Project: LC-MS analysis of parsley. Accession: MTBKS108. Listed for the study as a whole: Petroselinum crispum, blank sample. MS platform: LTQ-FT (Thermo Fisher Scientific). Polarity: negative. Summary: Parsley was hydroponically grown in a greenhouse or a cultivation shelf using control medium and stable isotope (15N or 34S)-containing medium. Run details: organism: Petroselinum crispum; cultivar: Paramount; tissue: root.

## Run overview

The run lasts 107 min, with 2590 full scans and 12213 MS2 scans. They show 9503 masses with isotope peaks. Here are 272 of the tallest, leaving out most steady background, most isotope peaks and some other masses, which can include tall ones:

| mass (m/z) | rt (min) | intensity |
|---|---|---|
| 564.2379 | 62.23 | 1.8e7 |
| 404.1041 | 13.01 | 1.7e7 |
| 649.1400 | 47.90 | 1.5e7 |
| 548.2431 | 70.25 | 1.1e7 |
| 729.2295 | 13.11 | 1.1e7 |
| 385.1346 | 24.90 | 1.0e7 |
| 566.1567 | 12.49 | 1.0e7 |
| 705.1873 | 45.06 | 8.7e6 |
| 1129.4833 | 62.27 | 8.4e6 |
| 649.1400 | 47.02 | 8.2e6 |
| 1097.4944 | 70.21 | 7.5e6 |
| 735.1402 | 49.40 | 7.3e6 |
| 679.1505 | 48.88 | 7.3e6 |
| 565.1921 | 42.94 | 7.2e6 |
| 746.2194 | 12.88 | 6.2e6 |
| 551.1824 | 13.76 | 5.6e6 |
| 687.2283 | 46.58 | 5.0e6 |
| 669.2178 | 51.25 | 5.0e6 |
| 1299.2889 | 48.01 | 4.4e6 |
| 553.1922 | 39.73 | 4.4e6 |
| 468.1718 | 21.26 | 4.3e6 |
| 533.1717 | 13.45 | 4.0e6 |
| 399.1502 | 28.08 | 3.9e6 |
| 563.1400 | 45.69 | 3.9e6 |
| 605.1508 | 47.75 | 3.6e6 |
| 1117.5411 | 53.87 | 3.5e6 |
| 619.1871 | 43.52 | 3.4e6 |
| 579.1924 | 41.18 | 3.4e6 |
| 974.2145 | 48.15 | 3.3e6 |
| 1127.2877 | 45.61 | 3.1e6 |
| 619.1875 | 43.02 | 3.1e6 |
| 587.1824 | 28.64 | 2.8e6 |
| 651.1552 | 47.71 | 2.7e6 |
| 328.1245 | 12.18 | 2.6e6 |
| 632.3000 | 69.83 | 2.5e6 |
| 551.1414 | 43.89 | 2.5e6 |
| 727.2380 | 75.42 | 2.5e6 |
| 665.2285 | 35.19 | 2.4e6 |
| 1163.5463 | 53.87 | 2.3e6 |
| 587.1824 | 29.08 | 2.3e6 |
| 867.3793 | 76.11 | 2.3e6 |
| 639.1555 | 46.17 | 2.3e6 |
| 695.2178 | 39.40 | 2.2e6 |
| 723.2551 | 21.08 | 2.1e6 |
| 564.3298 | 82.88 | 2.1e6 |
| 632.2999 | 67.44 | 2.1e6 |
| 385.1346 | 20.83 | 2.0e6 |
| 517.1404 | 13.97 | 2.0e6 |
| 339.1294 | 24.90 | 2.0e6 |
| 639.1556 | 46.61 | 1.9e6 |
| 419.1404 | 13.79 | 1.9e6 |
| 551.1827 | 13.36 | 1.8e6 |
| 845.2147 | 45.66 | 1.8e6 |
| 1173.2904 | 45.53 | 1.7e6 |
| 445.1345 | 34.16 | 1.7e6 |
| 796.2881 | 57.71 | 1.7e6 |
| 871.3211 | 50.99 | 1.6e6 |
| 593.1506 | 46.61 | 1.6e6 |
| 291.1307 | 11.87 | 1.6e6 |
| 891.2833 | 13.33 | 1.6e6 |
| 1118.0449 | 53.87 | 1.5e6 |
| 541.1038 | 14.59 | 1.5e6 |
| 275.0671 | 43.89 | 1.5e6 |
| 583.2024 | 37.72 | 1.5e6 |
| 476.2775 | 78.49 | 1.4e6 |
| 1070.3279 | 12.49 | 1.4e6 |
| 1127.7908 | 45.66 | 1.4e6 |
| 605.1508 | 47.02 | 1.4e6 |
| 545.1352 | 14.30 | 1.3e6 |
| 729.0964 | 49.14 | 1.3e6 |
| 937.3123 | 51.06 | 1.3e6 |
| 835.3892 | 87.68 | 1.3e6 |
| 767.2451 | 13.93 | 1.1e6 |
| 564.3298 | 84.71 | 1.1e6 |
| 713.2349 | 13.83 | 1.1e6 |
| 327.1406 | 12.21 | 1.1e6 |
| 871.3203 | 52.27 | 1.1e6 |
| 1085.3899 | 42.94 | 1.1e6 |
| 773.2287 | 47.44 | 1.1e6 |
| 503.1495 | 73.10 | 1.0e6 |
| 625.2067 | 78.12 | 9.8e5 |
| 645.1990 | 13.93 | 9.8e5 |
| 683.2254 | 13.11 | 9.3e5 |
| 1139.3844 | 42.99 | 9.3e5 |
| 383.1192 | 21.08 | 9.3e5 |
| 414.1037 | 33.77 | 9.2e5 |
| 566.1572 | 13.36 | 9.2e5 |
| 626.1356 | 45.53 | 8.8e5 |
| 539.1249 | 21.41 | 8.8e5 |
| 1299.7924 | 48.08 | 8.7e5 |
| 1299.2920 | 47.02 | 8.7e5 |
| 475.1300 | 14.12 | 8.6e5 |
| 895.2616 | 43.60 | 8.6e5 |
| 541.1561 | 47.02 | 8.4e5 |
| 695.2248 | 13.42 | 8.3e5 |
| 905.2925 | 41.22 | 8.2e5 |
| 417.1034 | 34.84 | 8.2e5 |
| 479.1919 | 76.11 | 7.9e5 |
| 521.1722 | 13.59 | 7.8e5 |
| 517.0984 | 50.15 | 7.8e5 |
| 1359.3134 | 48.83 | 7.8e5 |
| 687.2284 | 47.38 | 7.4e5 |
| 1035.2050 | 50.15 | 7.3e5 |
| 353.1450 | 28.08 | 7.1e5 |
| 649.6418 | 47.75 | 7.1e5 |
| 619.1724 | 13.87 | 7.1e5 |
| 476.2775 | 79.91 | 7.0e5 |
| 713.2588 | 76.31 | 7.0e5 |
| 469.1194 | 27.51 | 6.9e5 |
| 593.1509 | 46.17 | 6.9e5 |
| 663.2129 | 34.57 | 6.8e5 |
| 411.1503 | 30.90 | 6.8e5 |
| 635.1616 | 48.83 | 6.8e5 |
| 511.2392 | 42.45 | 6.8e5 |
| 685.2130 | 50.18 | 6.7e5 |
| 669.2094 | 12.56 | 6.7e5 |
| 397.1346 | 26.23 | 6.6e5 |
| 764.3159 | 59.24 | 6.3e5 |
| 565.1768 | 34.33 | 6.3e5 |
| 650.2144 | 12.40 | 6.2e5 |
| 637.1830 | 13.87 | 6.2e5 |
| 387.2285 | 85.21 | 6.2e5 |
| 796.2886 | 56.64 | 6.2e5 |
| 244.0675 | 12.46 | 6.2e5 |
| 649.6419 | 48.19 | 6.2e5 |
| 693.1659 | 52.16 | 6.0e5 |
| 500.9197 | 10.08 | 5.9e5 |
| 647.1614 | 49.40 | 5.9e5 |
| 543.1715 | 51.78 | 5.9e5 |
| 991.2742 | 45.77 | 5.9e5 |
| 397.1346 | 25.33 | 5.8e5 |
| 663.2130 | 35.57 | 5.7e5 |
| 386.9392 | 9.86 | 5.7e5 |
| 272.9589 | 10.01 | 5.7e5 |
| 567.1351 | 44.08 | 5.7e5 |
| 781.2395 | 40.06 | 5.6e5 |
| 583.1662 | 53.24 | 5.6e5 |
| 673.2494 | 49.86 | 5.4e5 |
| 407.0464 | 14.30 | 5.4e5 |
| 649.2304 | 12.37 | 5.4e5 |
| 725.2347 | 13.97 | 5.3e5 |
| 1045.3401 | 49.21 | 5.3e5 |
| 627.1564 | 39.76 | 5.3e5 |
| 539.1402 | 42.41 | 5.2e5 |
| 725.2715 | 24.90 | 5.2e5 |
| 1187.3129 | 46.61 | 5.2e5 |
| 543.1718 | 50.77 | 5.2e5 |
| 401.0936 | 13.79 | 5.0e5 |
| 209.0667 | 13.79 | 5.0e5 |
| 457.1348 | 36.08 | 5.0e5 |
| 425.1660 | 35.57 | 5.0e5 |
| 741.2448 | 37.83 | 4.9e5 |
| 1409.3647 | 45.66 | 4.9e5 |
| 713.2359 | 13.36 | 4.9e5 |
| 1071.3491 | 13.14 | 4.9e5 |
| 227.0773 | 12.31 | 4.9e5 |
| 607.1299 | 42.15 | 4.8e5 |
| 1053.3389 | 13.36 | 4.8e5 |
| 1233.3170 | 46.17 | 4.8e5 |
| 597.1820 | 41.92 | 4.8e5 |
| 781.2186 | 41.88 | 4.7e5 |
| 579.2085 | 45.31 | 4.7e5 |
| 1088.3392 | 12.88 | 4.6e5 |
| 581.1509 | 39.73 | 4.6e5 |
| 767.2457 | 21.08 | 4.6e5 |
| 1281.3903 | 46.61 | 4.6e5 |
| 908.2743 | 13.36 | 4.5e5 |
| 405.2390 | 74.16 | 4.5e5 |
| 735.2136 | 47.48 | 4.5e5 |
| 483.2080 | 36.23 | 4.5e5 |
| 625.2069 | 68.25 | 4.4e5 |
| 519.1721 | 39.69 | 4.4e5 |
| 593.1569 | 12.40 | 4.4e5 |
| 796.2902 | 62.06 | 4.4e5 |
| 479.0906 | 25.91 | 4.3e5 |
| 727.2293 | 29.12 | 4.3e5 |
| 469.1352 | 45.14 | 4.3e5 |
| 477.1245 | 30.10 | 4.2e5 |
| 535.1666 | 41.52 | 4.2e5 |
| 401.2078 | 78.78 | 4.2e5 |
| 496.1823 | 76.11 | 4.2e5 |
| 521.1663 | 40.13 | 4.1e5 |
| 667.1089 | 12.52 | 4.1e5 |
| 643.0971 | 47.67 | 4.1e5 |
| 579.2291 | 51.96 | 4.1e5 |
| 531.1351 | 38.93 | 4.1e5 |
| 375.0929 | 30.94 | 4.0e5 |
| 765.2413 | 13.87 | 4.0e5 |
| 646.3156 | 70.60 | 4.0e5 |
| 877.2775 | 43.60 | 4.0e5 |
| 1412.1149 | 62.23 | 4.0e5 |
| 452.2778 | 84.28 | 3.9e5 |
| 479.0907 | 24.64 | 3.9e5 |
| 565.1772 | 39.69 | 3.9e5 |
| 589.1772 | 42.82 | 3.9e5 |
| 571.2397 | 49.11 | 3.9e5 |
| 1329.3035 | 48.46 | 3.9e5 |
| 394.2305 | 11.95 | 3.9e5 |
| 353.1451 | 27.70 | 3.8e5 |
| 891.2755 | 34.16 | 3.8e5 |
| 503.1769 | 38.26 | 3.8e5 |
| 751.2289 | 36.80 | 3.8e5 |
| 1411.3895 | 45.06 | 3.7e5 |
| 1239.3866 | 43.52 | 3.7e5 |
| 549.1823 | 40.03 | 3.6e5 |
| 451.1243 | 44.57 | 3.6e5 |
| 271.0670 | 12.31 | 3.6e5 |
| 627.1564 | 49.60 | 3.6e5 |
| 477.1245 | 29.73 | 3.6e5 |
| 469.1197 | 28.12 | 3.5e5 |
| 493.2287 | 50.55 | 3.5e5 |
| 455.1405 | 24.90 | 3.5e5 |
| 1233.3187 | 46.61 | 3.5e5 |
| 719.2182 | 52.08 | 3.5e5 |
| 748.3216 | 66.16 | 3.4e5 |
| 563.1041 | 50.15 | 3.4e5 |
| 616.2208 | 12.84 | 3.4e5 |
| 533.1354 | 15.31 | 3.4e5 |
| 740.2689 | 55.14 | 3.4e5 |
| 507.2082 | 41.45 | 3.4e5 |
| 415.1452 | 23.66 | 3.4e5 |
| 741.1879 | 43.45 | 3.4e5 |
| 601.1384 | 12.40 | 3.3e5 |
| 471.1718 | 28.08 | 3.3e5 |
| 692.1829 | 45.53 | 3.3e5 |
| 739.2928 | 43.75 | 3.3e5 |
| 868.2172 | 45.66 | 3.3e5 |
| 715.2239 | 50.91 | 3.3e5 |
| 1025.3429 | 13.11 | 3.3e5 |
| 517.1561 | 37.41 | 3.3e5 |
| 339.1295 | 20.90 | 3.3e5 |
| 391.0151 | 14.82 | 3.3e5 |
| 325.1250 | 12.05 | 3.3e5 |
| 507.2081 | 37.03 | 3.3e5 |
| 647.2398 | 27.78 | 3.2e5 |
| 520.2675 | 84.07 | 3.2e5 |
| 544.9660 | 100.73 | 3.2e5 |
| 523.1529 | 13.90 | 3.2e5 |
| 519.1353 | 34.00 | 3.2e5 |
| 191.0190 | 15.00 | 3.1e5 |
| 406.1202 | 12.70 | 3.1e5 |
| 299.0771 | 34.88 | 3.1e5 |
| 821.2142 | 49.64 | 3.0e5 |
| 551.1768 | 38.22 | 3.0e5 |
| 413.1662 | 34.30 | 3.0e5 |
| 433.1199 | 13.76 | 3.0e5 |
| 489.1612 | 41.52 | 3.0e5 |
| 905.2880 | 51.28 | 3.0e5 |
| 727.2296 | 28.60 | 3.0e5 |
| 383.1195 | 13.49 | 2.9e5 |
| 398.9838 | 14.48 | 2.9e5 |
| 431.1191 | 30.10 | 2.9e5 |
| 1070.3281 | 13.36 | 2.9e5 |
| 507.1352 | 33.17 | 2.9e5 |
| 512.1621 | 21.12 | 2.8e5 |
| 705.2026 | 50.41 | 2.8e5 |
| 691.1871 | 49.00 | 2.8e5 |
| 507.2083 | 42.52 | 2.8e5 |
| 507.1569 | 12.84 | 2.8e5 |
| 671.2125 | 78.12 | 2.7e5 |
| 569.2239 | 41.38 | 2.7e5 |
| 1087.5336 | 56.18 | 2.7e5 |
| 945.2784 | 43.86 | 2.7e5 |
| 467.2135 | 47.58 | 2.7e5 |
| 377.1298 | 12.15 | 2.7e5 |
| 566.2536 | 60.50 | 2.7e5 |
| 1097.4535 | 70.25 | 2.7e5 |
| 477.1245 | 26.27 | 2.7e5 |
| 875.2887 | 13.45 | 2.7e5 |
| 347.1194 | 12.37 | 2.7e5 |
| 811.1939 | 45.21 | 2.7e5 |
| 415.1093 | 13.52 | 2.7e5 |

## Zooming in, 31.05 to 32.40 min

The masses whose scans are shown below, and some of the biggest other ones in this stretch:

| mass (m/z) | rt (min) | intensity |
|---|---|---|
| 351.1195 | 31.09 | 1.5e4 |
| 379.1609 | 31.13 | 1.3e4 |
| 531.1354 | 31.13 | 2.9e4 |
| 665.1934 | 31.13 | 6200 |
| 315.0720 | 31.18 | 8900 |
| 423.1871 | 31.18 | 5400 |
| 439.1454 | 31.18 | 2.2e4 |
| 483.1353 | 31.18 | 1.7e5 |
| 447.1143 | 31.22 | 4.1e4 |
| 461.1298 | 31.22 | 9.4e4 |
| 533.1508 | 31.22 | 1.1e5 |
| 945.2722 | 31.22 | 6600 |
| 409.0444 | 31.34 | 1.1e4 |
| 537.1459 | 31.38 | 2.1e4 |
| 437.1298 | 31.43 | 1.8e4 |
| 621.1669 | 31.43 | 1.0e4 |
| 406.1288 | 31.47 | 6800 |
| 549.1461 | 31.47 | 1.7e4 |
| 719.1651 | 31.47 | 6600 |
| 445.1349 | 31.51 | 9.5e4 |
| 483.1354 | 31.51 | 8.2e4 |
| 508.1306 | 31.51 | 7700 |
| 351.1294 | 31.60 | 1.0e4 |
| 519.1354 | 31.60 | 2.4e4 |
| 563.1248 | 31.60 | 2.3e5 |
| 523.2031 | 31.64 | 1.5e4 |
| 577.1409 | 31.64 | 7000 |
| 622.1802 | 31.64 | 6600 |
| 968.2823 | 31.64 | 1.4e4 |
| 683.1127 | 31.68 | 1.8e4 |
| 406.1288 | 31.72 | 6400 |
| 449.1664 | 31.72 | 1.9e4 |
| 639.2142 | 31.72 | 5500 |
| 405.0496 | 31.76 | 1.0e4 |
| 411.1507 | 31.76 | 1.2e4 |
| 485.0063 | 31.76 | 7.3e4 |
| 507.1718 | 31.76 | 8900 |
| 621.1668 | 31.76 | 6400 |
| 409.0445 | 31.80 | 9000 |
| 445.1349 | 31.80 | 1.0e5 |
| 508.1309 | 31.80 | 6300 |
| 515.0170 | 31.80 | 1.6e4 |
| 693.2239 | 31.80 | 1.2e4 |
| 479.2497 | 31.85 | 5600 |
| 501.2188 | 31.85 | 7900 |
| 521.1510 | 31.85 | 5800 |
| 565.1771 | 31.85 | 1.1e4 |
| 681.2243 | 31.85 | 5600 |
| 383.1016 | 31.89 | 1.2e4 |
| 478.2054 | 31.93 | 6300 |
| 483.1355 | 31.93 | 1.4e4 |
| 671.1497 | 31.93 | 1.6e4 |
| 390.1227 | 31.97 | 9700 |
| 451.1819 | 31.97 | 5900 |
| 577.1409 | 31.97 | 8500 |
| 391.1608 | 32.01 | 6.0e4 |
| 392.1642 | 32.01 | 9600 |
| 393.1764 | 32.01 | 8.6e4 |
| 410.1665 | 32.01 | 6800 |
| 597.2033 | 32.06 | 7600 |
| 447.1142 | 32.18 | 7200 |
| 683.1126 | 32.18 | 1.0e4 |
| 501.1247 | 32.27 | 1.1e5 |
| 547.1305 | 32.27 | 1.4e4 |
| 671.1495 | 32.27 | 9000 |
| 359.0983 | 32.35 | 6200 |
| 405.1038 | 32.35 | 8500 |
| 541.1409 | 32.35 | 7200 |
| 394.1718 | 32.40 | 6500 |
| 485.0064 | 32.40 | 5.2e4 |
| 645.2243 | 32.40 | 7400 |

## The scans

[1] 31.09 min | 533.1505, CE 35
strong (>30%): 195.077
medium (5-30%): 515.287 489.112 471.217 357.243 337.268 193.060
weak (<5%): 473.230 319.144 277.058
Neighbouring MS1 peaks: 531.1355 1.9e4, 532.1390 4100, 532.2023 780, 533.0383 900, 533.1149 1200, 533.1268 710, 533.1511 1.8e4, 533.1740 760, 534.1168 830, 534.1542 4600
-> Ion formula C22H29O15-; adduct and structure open. This scan alone may not settle the call. Much of the strong signal is not assigned to this ion.

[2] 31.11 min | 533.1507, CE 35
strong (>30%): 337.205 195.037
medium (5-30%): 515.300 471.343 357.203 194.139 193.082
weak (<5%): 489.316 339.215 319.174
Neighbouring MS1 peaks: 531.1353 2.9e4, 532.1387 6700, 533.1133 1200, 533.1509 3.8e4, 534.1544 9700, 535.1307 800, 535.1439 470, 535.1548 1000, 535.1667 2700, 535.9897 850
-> Ion formula C22H29O15-; adduct and structure open. This scan alone may not settle the call.

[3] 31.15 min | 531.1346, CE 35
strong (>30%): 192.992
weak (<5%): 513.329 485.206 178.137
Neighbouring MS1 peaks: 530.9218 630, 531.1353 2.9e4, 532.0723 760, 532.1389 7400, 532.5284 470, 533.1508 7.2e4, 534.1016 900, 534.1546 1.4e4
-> Ranked ion formulas (unconfirmed): C27H23N4O6S- 0.12.

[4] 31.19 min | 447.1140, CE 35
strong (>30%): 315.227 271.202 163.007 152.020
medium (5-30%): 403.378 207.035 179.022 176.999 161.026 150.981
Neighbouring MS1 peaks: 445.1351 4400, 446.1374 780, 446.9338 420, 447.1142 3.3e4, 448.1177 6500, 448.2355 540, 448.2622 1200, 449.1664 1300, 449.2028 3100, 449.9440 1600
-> Ion formula C18H23O13-; adduct and structure open. This scan alone may not settle the call. Much of the strong signal is not assigned to this ion.

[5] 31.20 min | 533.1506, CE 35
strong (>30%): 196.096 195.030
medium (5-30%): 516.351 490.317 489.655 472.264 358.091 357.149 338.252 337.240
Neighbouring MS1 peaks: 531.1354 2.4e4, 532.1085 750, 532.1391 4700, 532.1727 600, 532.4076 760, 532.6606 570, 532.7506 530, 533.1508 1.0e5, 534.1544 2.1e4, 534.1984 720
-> Best ion formula, uncertain: C22H29O15-.
Annotated peaks:
195.030 C9H7O5-

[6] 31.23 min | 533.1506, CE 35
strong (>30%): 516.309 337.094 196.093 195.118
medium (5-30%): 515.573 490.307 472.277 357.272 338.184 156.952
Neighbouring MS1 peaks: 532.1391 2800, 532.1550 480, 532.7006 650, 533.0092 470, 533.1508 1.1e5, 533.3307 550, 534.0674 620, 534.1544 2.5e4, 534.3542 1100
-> Ion formula C22H29O15-; adduct and structure open. This scan alone may not settle the call. Much of the strong signal is not assigned to this ion.

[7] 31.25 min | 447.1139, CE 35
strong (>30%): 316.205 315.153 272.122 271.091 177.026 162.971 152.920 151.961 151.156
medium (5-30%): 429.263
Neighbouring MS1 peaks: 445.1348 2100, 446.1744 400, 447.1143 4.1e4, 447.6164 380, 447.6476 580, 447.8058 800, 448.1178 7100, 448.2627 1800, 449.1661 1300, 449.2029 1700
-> Ion formula C18H23O13-; adduct and structure open. This scan alone may not settle the call. Much of the strong signal is not assigned to this ion.

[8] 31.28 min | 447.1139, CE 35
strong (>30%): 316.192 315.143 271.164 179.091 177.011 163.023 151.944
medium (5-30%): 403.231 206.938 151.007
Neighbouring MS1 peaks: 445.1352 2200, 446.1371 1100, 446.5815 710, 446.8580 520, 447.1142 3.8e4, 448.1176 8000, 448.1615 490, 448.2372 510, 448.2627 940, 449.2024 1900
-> Ion formula C18H23O13-; adduct and structure open. This scan alone may not settle the call. Much of the strong signal is not assigned to this ion.

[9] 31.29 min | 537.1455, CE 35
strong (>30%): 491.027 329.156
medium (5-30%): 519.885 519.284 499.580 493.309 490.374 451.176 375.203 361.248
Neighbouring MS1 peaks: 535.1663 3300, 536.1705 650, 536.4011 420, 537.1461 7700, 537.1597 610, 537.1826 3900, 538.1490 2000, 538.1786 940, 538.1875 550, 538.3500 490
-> Best ion formula, uncertain: C21H29O16-. This scan alone may not settle the call. Much of the strong signal is not assigned to this ion.

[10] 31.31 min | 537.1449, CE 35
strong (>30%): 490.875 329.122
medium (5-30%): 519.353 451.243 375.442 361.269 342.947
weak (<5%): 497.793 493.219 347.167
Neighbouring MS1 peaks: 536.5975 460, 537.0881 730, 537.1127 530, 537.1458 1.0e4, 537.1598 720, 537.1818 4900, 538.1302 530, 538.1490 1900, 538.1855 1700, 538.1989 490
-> Best ion formula, uncertain: C21H29O16-. This scan alone may not settle the call. Much of the strong signal is not assigned to this ion.

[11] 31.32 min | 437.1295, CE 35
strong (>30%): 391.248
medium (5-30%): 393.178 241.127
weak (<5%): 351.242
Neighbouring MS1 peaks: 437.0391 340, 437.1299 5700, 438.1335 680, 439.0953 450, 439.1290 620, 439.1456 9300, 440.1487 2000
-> Best ion formula, uncertain: C17H25O13-. This scan alone may not settle the call. Much of the strong signal is not assigned to this ion.

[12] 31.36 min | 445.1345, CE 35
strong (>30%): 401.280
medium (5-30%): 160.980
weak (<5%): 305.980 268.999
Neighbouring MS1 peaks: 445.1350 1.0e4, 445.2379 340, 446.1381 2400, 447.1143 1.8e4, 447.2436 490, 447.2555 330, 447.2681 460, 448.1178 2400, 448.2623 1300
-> Best ion formula, uncertain: C19H25O12-. This scan alone may not settle the call. Much of the strong signal is not assigned to this ion.

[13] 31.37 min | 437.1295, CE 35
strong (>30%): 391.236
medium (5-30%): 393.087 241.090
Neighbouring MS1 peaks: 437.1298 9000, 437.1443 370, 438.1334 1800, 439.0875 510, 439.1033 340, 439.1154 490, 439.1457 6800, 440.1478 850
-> Best ion formula, uncertain: C17H25O13-. This scan alone may not settle the call. Much of the strong signal is not assigned to this ion.

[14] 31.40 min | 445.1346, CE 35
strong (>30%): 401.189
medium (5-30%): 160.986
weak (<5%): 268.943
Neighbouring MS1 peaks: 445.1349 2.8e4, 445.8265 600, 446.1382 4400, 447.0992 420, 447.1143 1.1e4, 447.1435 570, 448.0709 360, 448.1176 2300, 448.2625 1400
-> Best ion formula, uncertain: C19H25O12-. This scan alone may not settle the call. Much of the strong signal is not assigned to this ion.

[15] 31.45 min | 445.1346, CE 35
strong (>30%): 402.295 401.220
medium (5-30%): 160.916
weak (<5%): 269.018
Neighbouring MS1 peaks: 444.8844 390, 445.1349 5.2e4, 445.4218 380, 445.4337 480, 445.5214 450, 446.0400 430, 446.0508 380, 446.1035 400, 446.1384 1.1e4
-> Best ion formula, uncertain: C19H25O12-. This scan alone may not settle the call. Much of the strong signal is not assigned to this ion.

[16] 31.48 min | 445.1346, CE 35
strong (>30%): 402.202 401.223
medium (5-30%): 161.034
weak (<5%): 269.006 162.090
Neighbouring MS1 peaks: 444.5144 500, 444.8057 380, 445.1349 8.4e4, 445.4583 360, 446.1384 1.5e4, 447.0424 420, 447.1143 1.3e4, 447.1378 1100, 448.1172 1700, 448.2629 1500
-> Best ion formula, uncertain: C19H25O12-. This scan alone may not settle the call. Much of the strong signal is not assigned to this ion.

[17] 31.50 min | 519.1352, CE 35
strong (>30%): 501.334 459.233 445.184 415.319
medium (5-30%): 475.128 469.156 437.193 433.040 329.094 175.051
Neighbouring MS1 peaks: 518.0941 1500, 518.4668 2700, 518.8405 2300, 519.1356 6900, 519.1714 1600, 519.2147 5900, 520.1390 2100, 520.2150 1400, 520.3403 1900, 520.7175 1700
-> Best ion formula, uncertain: C21H27O15-. This ion alone may not settle the call. Much of the strong signal is not assigned to this ion. The spectrum may be mixed.

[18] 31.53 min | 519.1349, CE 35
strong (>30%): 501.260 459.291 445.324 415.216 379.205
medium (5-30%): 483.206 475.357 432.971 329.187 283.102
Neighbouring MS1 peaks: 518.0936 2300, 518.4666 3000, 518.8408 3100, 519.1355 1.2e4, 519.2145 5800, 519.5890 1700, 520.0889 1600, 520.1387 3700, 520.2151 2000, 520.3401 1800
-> Best ion formula, uncertain: C21H27O15-. This ion alone may not settle the call. Much of the strong signal is not assigned to this ion. The spectrum may be mixed.

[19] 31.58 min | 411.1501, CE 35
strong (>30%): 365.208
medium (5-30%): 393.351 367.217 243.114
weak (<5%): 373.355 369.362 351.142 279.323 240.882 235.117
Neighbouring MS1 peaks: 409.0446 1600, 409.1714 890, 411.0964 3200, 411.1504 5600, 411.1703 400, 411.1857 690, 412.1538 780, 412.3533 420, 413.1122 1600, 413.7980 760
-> Ion formula C16H27O12-; adduct and structure open. This scan alone may not settle the call. Much of the strong signal is not assigned to this ion.

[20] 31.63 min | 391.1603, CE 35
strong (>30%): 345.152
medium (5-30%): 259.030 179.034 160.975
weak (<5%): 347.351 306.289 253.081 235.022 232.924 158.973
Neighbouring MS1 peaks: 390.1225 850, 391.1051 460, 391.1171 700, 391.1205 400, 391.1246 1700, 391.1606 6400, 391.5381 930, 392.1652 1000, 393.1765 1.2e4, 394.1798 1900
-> Best ion formula, uncertain: C17H27O10-.

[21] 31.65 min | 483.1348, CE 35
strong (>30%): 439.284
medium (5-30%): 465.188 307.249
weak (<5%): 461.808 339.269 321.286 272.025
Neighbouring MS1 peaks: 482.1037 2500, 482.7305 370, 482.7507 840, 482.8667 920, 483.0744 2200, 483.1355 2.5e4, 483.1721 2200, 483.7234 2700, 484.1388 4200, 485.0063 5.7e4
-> Best ion formula, uncertain: C18H27O15-. This ion alone may not settle the call. Much of the strong signal is not assigned to this ion.

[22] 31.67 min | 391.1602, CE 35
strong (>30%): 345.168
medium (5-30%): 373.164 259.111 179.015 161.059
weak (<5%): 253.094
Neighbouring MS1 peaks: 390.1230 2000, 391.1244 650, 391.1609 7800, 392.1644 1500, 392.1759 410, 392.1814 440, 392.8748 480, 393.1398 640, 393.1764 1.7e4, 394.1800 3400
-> Best ion formula, uncertain: C17H27O10-. This scan alone may not settle the call. Much of the strong signal is not assigned to this ion.

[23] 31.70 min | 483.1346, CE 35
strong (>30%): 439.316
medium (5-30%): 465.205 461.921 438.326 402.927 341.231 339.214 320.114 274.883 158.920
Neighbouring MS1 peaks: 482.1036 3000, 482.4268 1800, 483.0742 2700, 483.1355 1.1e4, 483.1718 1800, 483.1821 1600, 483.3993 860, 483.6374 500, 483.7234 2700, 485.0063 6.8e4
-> Best ion formula, uncertain: C18H27O15-. This ion alone may not settle the call. Much of the strong signal is not assigned to this ion. The spectrum may be mixed.

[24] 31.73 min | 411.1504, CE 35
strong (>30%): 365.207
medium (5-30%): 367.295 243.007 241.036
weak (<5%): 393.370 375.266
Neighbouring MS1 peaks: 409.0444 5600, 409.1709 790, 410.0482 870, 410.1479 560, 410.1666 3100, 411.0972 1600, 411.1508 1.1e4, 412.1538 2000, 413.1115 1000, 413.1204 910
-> Best ion formula, uncertain: C16H27O12-. This scan alone may not settle the call. Much of the strong signal is not assigned to this ion.

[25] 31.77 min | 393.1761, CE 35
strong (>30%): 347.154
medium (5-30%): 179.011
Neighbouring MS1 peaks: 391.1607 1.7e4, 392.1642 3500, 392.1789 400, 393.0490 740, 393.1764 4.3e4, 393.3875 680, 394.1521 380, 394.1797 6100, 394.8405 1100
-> Best ion formula, uncertain: C17H29O10-. This scan alone may not settle the call. Much of the strong signal is not assigned to this ion.

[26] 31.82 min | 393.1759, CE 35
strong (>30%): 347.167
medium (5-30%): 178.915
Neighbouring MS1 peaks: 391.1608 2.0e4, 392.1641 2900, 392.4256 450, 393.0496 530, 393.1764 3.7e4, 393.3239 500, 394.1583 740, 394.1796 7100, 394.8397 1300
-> Best ion formula, uncertain: C17H29O10-.

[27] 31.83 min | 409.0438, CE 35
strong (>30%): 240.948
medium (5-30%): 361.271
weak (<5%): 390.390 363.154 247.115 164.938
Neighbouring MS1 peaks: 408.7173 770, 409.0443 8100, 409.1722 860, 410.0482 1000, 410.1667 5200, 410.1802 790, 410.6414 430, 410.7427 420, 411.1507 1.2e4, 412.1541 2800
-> Ranked ion formulas (unconfirmed): C14H17O12S- 0.12.

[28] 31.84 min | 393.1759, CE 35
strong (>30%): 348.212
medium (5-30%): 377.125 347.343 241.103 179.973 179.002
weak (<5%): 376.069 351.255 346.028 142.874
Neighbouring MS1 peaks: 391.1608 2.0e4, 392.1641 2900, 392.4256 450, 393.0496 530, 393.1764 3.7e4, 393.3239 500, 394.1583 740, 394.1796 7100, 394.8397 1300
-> Ion formula C17H29O10-; adduct and structure open. This scan alone may not settle the call. Much of the strong signal is not assigned to this ion.

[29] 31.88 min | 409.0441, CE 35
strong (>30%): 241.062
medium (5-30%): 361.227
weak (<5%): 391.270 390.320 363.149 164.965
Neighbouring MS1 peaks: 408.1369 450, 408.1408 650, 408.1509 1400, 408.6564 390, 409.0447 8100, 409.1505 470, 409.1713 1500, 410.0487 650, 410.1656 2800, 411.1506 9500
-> Ranked ion formulas (unconfirmed): C17H14ClN2O8- 0.17.

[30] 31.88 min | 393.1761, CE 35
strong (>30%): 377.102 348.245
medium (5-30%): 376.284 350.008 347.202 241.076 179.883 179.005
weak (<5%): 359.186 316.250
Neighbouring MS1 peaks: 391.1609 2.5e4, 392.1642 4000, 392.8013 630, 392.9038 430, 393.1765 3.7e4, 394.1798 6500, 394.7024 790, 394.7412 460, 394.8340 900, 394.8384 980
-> Ion formula C17H29O10-; adduct and structure open. This scan alone may not settle the call. Much of the strong signal is not assigned to this ion.

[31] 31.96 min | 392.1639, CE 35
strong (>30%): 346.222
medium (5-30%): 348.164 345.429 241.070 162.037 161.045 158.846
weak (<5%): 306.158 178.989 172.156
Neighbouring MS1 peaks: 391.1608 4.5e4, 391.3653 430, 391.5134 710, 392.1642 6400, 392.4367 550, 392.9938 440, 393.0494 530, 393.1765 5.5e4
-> Best ion formula, uncertain: C17H27O10-. The selected precursor is its M+1 isotope peak.

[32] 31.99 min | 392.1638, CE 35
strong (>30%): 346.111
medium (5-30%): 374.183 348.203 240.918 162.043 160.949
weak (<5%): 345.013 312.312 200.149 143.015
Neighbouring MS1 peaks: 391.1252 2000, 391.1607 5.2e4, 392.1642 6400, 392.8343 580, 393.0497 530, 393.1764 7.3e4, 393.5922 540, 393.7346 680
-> Best ion formula, uncertain: C17H27O10-. The selected precursor is its M+1 isotope peak.

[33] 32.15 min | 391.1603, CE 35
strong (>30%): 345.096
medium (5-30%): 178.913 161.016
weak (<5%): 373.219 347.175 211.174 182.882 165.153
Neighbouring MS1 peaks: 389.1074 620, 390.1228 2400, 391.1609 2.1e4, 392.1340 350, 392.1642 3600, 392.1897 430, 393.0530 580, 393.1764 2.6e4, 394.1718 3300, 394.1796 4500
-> Best ion formula, uncertain: C17H27O10-. This scan alone may not settle the call. Much of the strong signal is not assigned to this ion.

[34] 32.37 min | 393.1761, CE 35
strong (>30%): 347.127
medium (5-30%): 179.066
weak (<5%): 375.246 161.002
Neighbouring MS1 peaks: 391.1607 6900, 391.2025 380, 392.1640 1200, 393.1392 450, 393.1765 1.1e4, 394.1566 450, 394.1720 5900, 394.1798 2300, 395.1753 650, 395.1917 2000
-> Ion formula C17H29O10-; adduct and structure open. This scan alone may not settle the call. Much of the strong signal is not assigned to this ion.

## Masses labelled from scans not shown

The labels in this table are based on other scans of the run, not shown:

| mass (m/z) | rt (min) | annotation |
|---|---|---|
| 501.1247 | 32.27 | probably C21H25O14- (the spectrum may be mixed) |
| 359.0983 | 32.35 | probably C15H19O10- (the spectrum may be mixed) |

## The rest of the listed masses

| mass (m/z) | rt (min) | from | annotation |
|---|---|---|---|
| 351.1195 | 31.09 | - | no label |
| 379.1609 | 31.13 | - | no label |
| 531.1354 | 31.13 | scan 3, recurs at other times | no label (perhaps background, or a peak's tail) |
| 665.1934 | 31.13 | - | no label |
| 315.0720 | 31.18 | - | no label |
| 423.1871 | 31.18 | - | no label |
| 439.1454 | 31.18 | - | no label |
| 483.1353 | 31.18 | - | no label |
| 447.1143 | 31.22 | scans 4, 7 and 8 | probably C18H23O13- (the spectrum may be mixed) |
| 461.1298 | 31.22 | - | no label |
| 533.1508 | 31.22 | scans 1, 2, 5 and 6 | probably C22H29O15- (the spectrum may be mixed) |
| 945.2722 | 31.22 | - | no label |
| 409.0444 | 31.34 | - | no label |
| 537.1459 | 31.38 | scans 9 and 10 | tentatively C21H29O16- (the spectrum may be mixed) |
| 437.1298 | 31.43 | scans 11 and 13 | tentatively C17H25O13- (the spectrum may be mixed) |
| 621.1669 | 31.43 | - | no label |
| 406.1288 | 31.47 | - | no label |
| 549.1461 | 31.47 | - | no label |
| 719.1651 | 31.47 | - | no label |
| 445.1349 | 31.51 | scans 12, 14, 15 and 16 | tentatively C19H25O12- (the spectrum may be mixed) |
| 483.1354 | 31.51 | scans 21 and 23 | tentatively C18H27O15- (the spectrum may be mixed) |
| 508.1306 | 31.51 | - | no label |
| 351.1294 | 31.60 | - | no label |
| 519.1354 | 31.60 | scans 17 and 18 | tentatively C21H27O15- (the spectrum may be mixed) |
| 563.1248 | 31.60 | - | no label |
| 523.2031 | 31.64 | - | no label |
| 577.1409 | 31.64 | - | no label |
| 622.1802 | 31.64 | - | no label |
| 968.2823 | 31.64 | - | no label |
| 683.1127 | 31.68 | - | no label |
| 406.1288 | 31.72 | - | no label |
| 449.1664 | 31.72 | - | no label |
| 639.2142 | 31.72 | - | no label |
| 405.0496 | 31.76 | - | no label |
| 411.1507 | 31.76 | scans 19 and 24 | probably C16H27O12- (the spectrum may be mixed) |
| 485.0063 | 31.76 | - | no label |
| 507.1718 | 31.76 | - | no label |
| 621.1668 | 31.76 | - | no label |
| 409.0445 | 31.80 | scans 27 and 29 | no label |
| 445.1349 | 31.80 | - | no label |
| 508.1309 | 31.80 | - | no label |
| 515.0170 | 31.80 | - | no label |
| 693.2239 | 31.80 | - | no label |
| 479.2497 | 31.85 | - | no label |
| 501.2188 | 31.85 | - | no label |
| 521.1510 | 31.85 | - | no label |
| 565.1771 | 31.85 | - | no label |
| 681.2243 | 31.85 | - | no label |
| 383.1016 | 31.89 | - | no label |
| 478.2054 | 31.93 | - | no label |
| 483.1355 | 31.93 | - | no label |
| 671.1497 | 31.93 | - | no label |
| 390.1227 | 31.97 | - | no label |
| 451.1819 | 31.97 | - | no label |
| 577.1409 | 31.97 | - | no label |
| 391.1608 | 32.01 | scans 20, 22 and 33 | tentatively C17H27O10- |
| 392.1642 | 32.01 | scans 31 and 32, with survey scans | probably an isotope peak of 391.1608 |
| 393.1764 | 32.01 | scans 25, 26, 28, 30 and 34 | tentatively C17H29O10- (the spectrum may be mixed) |
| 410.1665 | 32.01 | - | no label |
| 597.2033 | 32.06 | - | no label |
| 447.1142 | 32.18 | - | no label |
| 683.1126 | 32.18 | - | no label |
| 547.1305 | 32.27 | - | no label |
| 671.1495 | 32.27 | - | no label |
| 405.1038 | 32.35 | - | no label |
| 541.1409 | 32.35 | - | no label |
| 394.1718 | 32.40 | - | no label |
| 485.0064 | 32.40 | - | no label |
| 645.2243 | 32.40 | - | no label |